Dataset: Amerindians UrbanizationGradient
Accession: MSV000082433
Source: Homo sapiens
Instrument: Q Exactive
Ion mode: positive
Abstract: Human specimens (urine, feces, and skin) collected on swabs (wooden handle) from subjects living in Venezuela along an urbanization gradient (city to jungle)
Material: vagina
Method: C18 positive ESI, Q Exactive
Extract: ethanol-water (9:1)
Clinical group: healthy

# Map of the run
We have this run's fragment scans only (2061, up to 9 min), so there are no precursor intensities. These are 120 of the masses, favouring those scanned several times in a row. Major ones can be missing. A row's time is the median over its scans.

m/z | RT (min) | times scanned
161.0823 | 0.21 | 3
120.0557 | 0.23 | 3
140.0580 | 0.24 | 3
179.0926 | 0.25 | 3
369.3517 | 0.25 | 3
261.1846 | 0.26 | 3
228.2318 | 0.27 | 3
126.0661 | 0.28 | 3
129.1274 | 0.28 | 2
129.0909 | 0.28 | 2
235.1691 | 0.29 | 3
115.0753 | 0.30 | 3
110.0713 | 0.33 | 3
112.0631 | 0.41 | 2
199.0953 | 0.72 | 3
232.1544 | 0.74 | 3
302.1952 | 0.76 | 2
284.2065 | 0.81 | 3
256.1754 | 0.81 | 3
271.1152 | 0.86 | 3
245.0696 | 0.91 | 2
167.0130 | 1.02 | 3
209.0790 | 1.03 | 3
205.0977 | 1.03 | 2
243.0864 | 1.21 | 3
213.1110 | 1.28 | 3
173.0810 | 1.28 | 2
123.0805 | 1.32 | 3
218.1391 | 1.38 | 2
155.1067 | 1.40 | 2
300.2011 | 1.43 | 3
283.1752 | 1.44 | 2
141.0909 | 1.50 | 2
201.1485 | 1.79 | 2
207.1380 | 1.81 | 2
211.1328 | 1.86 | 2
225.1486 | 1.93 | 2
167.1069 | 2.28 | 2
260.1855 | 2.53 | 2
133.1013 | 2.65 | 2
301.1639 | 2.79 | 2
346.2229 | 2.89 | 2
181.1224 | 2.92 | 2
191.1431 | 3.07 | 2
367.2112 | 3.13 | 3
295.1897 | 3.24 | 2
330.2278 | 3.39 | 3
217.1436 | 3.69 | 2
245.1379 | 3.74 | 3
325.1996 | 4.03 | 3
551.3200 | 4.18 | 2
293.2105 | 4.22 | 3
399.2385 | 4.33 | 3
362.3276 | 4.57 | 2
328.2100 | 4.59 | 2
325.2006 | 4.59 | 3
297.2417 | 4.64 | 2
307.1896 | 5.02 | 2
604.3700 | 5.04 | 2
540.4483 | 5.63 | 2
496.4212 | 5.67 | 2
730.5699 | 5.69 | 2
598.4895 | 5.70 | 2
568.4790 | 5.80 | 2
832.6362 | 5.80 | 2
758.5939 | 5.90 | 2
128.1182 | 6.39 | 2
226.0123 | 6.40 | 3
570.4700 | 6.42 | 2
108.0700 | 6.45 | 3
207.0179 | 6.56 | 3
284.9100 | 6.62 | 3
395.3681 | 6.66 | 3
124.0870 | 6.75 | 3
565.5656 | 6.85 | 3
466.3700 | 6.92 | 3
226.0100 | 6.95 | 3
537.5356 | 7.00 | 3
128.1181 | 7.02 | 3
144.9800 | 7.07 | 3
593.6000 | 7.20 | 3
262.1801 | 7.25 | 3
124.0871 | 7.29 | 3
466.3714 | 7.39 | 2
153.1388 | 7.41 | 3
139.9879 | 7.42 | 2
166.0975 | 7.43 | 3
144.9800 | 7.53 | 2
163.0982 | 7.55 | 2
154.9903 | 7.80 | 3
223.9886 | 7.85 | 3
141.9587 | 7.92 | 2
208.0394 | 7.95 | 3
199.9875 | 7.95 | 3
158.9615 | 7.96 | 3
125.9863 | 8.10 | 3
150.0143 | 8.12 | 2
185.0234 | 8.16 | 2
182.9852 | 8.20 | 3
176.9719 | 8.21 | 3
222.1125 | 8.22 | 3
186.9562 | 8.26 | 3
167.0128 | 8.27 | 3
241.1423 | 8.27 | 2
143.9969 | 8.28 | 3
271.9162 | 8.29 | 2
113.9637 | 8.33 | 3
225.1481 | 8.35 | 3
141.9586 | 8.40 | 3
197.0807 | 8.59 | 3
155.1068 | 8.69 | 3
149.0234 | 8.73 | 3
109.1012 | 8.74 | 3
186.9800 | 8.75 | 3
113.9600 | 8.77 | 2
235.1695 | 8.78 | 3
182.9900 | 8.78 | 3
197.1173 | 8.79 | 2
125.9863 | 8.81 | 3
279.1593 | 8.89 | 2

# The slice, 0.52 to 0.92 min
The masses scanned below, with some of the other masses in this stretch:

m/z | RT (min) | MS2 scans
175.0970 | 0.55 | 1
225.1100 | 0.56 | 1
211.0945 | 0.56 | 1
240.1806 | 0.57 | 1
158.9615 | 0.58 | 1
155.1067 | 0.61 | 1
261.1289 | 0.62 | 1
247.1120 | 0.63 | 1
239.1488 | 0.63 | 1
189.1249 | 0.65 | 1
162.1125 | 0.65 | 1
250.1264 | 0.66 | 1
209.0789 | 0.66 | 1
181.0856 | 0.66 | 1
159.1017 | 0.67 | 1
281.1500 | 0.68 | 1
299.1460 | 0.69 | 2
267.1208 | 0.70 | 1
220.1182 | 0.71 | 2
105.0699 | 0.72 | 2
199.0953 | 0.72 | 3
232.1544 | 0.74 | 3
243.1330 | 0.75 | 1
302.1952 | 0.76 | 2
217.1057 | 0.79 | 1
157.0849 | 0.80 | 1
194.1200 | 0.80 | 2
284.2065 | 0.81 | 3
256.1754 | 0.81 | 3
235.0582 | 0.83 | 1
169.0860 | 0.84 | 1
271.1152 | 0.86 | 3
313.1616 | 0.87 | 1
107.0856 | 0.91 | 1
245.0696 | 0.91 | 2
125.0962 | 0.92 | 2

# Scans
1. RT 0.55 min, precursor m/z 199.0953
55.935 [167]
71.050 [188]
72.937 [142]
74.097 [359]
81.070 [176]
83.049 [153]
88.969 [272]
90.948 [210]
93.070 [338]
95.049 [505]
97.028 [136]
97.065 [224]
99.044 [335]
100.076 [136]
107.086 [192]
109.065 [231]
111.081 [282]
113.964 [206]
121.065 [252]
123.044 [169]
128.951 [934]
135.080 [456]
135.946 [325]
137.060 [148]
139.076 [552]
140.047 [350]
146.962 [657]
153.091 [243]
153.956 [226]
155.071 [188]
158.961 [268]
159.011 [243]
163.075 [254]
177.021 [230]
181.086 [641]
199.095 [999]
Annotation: Precursor loses H2O to 181.086, 2 H2O to 163.075. Fragments with one fitting formula: 155.071 C8H11O3+, 123.044 C7H7O2+, 121.065 C8H9O+, 111.081 C7H11O+, 109.065 C7H9O+, 107.086 C8H11+, 99.044 C5H7O2+, 97.065 C6H9O+, 97.028 C5H5O2+, 95.049 C6H7O+, 93.070 C7H9+, 83.049 C5H7O+, 81.070 C6H9+, 71.050 C4H7O+. No formula scored well. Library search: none.

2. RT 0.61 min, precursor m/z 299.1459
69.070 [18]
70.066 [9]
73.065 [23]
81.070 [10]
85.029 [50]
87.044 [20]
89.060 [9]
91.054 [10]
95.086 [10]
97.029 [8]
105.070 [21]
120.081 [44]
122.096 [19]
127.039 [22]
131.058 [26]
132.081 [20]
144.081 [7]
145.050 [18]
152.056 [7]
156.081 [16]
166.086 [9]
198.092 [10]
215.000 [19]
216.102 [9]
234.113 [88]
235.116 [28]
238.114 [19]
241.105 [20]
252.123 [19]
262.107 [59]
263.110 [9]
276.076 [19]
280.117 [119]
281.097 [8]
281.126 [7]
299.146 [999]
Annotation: Fragments with one fitting formula: 122.096 C8H12N+, 105.070 C8H9+, 97.029 C5H5O2+, 95.086 C7H11+, 91.054 C7H7+, 89.060 C4H9O2+, 87.044 C4H7O2+, 85.029 C4H5O2+, 81.070 C6H9+, 73.065 C4H9O+, 70.066 C4H8N+, 69.070 C5H9+. No formula scored well. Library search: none.

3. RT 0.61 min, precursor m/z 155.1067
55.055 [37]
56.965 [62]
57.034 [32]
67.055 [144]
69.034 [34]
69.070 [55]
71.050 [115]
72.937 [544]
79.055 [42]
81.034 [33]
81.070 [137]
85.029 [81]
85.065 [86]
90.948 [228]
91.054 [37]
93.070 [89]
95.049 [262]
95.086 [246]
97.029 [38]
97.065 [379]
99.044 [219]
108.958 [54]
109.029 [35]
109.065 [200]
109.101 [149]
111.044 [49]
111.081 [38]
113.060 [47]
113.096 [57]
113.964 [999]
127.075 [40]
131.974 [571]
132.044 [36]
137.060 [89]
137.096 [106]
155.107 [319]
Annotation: Ion C9H15O2+, likely [M+H]+ of C9H14O2; structure open. Much of the strong signal is not assigned to this ion.

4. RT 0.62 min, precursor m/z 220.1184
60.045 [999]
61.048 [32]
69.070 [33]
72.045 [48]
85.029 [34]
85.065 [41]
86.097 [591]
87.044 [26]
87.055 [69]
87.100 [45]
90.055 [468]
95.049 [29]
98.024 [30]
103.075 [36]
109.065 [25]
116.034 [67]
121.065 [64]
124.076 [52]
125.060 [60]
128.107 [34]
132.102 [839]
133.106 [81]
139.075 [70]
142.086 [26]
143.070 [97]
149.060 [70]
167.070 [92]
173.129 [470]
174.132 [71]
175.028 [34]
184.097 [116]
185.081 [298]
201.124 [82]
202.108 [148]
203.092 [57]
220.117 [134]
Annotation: Likely pantothenic acid, CC(C)(CO)C(O)C(=O)NCCC(=O)O (C9H17NO5, [M+H]+). (p = 0.80).
Peaks:
  60.045 C2H6NO+
  72.045 C3H6NO+
  85.065 C5H9O+
  86.097 C5H12N+
  90.055 C3H8NO2+
  116.034 C4H6NO3+
  121.065 C8H9O+
  124.076 C7H10NO+
  125.060 C7H9O2+
  132.102 C6H14NO2+
  139.075 C8H11O2+
  143.070 C7H11O3+
  149.060 C9H9O2+
  167.070 C9H11O3+
  184.097 C9H14NO3+
  185.081 C9H13O4+
  202.108 C9H16NO4+
  203.092 C9H15O5+
  220.117 precursor
Candidates for C9H17NO5 [M+H]+, with the chance of each:
  pantothenic acid, CC(C)(CO)C(O)C(=O)NCCC(=O)O (80%)
  none of these (20%)

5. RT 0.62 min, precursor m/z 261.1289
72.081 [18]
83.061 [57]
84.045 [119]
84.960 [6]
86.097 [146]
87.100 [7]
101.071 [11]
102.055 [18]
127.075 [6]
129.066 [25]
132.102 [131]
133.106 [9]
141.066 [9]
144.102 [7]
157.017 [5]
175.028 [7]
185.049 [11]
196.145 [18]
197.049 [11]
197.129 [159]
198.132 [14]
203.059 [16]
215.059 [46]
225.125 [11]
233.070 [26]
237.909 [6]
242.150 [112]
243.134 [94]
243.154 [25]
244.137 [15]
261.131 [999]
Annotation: Fragments with one fitting formula: 86.097 C5H12N+, 84.045 C4H6NO+, 83.061 C4H7N2+, 72.081 C4H10N+. Often a marker: 86.097 (leucine or isoleucine immonium), 84.045 (glutamate or glutamine fragment); isomers are possible. No formula scored well. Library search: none.

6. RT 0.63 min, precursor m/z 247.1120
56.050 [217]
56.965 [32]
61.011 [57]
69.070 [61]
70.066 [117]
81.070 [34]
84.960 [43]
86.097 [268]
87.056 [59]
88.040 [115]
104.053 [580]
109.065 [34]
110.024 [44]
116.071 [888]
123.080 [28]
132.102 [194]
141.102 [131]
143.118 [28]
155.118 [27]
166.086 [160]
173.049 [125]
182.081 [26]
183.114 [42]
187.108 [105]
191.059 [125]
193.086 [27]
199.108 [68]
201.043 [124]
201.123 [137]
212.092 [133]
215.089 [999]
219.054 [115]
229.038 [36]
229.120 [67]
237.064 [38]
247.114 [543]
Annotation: Fragments with one fitting formula: 132.102 C6H14NO2+, 116.071 C5H10NO2+, 88.040 C3H6NO2+, 87.056 C3H7N2O+, 86.097 C5H12N+, 70.066 C4H8N+, 69.070 C5H9+, 56.050 C3H6N+. Often a marker: 86.097 (leucine or isoleucine immonium); isomers are possible. No formula scored well. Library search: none.

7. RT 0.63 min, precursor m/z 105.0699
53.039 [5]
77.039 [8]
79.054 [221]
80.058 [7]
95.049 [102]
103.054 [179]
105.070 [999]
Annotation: Composition C8H9+; not identified further.

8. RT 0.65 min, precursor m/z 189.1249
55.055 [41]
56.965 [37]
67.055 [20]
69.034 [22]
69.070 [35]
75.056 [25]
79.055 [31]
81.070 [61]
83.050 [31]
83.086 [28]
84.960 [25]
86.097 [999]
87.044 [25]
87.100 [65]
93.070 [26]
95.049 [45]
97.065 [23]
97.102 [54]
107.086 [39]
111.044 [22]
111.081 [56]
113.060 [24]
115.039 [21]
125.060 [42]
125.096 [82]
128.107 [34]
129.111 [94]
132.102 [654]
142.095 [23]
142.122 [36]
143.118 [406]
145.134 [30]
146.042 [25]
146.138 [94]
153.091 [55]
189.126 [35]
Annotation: Fragments with one fitting formula: 143.118 C7H15N2O+, 132.102 C6H14NO2+, 111.081 C7H11O+, 97.102 C7H13+, 86.097 C5H12N+, 81.070 C6H9+. Often a marker: 86.097 (leucine or isoleucine immonium); isomers are possible. No formula scored well. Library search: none.

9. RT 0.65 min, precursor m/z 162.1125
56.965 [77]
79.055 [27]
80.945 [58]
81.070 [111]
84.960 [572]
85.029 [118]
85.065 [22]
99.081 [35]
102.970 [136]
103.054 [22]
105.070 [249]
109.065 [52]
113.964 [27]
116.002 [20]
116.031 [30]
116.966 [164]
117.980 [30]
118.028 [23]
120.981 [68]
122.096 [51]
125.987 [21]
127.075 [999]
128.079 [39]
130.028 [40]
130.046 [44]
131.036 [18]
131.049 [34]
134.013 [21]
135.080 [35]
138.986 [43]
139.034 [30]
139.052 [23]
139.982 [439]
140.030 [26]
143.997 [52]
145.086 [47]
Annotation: Ion C7H16NO3+, likely [M+NH4]+ of C7H12O3; structure open. Much of the strong signal is not assigned to this ion.

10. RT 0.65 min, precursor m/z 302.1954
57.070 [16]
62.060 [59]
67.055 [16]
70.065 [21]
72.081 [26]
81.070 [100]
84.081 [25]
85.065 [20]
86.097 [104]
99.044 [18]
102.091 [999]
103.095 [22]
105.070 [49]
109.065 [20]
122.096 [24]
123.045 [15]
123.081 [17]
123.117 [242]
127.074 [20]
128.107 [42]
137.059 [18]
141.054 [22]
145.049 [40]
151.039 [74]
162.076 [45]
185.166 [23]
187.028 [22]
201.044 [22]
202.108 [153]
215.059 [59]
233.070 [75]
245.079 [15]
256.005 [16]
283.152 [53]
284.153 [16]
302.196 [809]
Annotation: Tentative composition C15H28NO5+. (p = 0.66).
Peaks:
  62.060 C2H8NO+
  81.070 C6H9+
  86.097 C5H12N+
  102.091 C5H12NO+
  105.070 C8H9+
  123.117 C9H15+
  128.107 C7H14NO+
  145.049 C6H9O4+
  151.039 C8H7O3+
  162.076 C6H12NO4+
  202.108 C9H16NO4+
  302.196 precursor
Candidates for C15H27NO5 [M+H]+, with the chance of each:
  CC1(C)CC(O)CC(C)(C)N1CCOC(=O)CCC(=O)O (41%)
  CC1(C)CC(OC(=O)CCC(=O)O)CC(C)(C)N1CCO (8%)
  none of these (51%)

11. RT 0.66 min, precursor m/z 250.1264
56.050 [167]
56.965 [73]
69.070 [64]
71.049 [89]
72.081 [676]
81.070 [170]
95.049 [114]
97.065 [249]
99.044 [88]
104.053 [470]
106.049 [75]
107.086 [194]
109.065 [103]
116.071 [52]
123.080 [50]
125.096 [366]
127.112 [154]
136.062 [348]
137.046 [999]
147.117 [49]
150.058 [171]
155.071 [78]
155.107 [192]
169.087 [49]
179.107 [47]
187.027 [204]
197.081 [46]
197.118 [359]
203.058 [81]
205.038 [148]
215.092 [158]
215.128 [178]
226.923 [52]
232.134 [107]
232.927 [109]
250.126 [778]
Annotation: Fragments with one fitting formula: 109.065 C7H9O+, 107.086 C8H11+, 97.065 C6H9O+, 95.049 C6H7O+, 81.070 C6H9+, 72.081 C4H10N+, 71.049 C4H7O+, 69.070 C5H9+, 56.050 C3H6N+. No formula scored well. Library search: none.

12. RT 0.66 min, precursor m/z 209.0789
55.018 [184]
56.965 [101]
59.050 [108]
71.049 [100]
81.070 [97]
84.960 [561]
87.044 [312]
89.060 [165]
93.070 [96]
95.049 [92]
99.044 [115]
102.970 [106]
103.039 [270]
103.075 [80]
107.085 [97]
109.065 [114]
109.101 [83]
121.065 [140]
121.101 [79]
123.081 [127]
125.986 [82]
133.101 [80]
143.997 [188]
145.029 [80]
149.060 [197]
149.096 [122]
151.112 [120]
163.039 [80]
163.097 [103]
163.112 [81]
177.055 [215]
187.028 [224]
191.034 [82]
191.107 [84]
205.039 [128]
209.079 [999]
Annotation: Ion C9H14NaO4+, likely [M+Na]+ of C9H14O4; structure open. Another ion of the same compound would help confirm this. (p = 0.87).
Peaks:
  55.018 C3H3O+
  59.050 C3H7O+
  71.049 C4H7O+
  81.070 C6H9+
  87.044 C4H7O2+
  89.060 C4H9O2+
  93.070 C7H9+
  95.049 C6H7O+
  99.044 C5H7O2+
  103.039 C4H7O3+
  103.075 C5H11O2+
  107.085 C8H11+
  109.065 C7H9O+
  121.065 C8H9O+
  149.060 C9H9O2+
  209.079 precursor

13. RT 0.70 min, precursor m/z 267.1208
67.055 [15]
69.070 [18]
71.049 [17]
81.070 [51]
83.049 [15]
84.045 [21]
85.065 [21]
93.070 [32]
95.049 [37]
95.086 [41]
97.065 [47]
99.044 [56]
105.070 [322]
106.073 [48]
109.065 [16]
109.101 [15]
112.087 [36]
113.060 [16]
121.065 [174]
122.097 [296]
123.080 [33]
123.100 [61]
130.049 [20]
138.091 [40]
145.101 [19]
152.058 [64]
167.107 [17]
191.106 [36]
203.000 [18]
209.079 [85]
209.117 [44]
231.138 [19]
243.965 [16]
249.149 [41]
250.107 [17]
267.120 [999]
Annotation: Tentative composition C12H20NaO5+. This scan alone may not settle the call. (p = 0.75).
Peaks:
  67.055 C5H7+
  69.070 C5H9+
  71.049 C4H7O+
  81.070 C6H9+
  83.049 C5H7O+
  85.065 C5H9O+
  93.070 C7H9+
  95.049 C6H7O+
  95.086 C7H11+
  97.065 C6H9O+
  99.044 C5H7O2+
  105.070 C8H9+
  109.065 C7H9O+
  109.101 C8H13+
  113.060 C6H9O2+
  121.065 C8H9O+
  145.101 C11H13+
  167.107 C10H15O2+
  191.106 C12H15O2+
  209.079 C9H14NaO4+
  209.117 C12H17O3+
  267.120 precursor

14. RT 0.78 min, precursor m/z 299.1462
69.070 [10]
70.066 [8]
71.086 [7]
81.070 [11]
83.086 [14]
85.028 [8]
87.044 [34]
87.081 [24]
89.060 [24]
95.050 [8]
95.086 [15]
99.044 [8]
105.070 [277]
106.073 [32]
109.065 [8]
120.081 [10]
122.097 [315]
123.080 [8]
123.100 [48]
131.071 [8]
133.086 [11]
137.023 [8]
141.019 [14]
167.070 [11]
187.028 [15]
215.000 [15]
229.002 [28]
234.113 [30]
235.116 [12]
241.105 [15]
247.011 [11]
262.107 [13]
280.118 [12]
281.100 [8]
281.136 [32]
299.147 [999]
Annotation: Tentative composition C11H19N6O4+. Another ion of the same compound would help confirm this. (p = 0.55).
Peaks:
  83.086 C6H11+
  87.044 C4H7O2+
  87.081 C5H11O+
  89.060 C4H9O2+
  95.086 C7H11+
  122.097 C8H12N+
  141.019 C6H5O4+
  241.105 C8H13N6O3+
  281.136 C11H17N6O3+
  299.147 precursor

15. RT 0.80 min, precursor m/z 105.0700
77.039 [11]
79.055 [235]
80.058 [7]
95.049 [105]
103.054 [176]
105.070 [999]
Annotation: Composition C8H9+; not identified further.

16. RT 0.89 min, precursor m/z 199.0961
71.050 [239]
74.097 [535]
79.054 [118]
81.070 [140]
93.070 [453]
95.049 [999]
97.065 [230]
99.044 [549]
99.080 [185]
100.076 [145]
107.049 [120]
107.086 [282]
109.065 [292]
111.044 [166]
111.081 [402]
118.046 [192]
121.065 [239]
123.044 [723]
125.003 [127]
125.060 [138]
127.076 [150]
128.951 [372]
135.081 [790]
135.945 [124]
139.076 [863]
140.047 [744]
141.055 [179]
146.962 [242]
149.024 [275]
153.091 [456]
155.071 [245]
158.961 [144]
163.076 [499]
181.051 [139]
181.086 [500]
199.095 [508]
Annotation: Precursor loses H2O to 181.086, 2 H2O to 163.076, CH2O2 to 153.091, C2H4O2 to 139.076. Fragments with one fitting formula: 155.071 C8H11O3+, 141.055 C7H9O3+, 127.076 C7H11O2+, 125.060 C7H9O2+, 123.044 C7H7O2+, 121.065 C8H9O+, 111.081 C7H11O+, 111.044 C6H7O2+, 109.065 C7H9O+, 107.086 C8H11+, 107.049 C7H7O+, 99.080 C6H11O+, 99.044 C5H7O2+, 97.065 C6H9O+, 95.049 C6H7O+, 93.070 C7H9+, 81.070 C6H9+, 79.054 C6H7+, 71.050 C4H7O+. No formula scored well. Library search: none.

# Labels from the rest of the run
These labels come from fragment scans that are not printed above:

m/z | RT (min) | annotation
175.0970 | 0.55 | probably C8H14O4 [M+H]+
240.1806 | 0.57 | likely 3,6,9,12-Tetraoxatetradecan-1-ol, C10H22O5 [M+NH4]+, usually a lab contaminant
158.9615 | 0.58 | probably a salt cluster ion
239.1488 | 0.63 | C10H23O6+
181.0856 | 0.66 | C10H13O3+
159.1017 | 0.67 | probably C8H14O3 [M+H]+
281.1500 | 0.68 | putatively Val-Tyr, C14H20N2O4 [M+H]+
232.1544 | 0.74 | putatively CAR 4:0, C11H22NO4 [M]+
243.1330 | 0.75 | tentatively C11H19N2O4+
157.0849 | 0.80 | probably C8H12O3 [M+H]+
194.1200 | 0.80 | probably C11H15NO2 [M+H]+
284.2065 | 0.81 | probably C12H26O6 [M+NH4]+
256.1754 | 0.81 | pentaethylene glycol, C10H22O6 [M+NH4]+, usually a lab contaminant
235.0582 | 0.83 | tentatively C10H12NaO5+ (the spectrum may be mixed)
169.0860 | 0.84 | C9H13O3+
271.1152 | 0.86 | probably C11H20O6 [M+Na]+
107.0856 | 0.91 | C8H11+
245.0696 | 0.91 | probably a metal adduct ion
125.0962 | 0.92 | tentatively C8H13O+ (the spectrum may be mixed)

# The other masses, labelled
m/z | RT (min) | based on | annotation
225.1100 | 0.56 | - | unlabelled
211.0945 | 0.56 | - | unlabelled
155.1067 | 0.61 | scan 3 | probably C9H14O2 [M+H]+ (the spectrum may be mixed)
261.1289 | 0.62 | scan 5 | unlabelled
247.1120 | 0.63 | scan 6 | unlabelled
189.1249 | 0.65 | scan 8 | unlabelled
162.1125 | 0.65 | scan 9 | probably C7H12O3 [M+NH4]+ (the spectrum may be mixed)
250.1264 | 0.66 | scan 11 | unlabelled
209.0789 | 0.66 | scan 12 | probably C9H14O4 [M+Na]+
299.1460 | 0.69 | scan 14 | tentatively C11H19N6O4+
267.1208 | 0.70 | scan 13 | tentatively C12H20NaO5+
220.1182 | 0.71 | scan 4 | likely pantothenic acid, C9H17NO5 [M+H]+
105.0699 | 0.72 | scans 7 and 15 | probably C8H9+
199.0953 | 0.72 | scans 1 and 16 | unlabelled
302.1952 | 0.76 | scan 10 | tentatively C15H28NO5+
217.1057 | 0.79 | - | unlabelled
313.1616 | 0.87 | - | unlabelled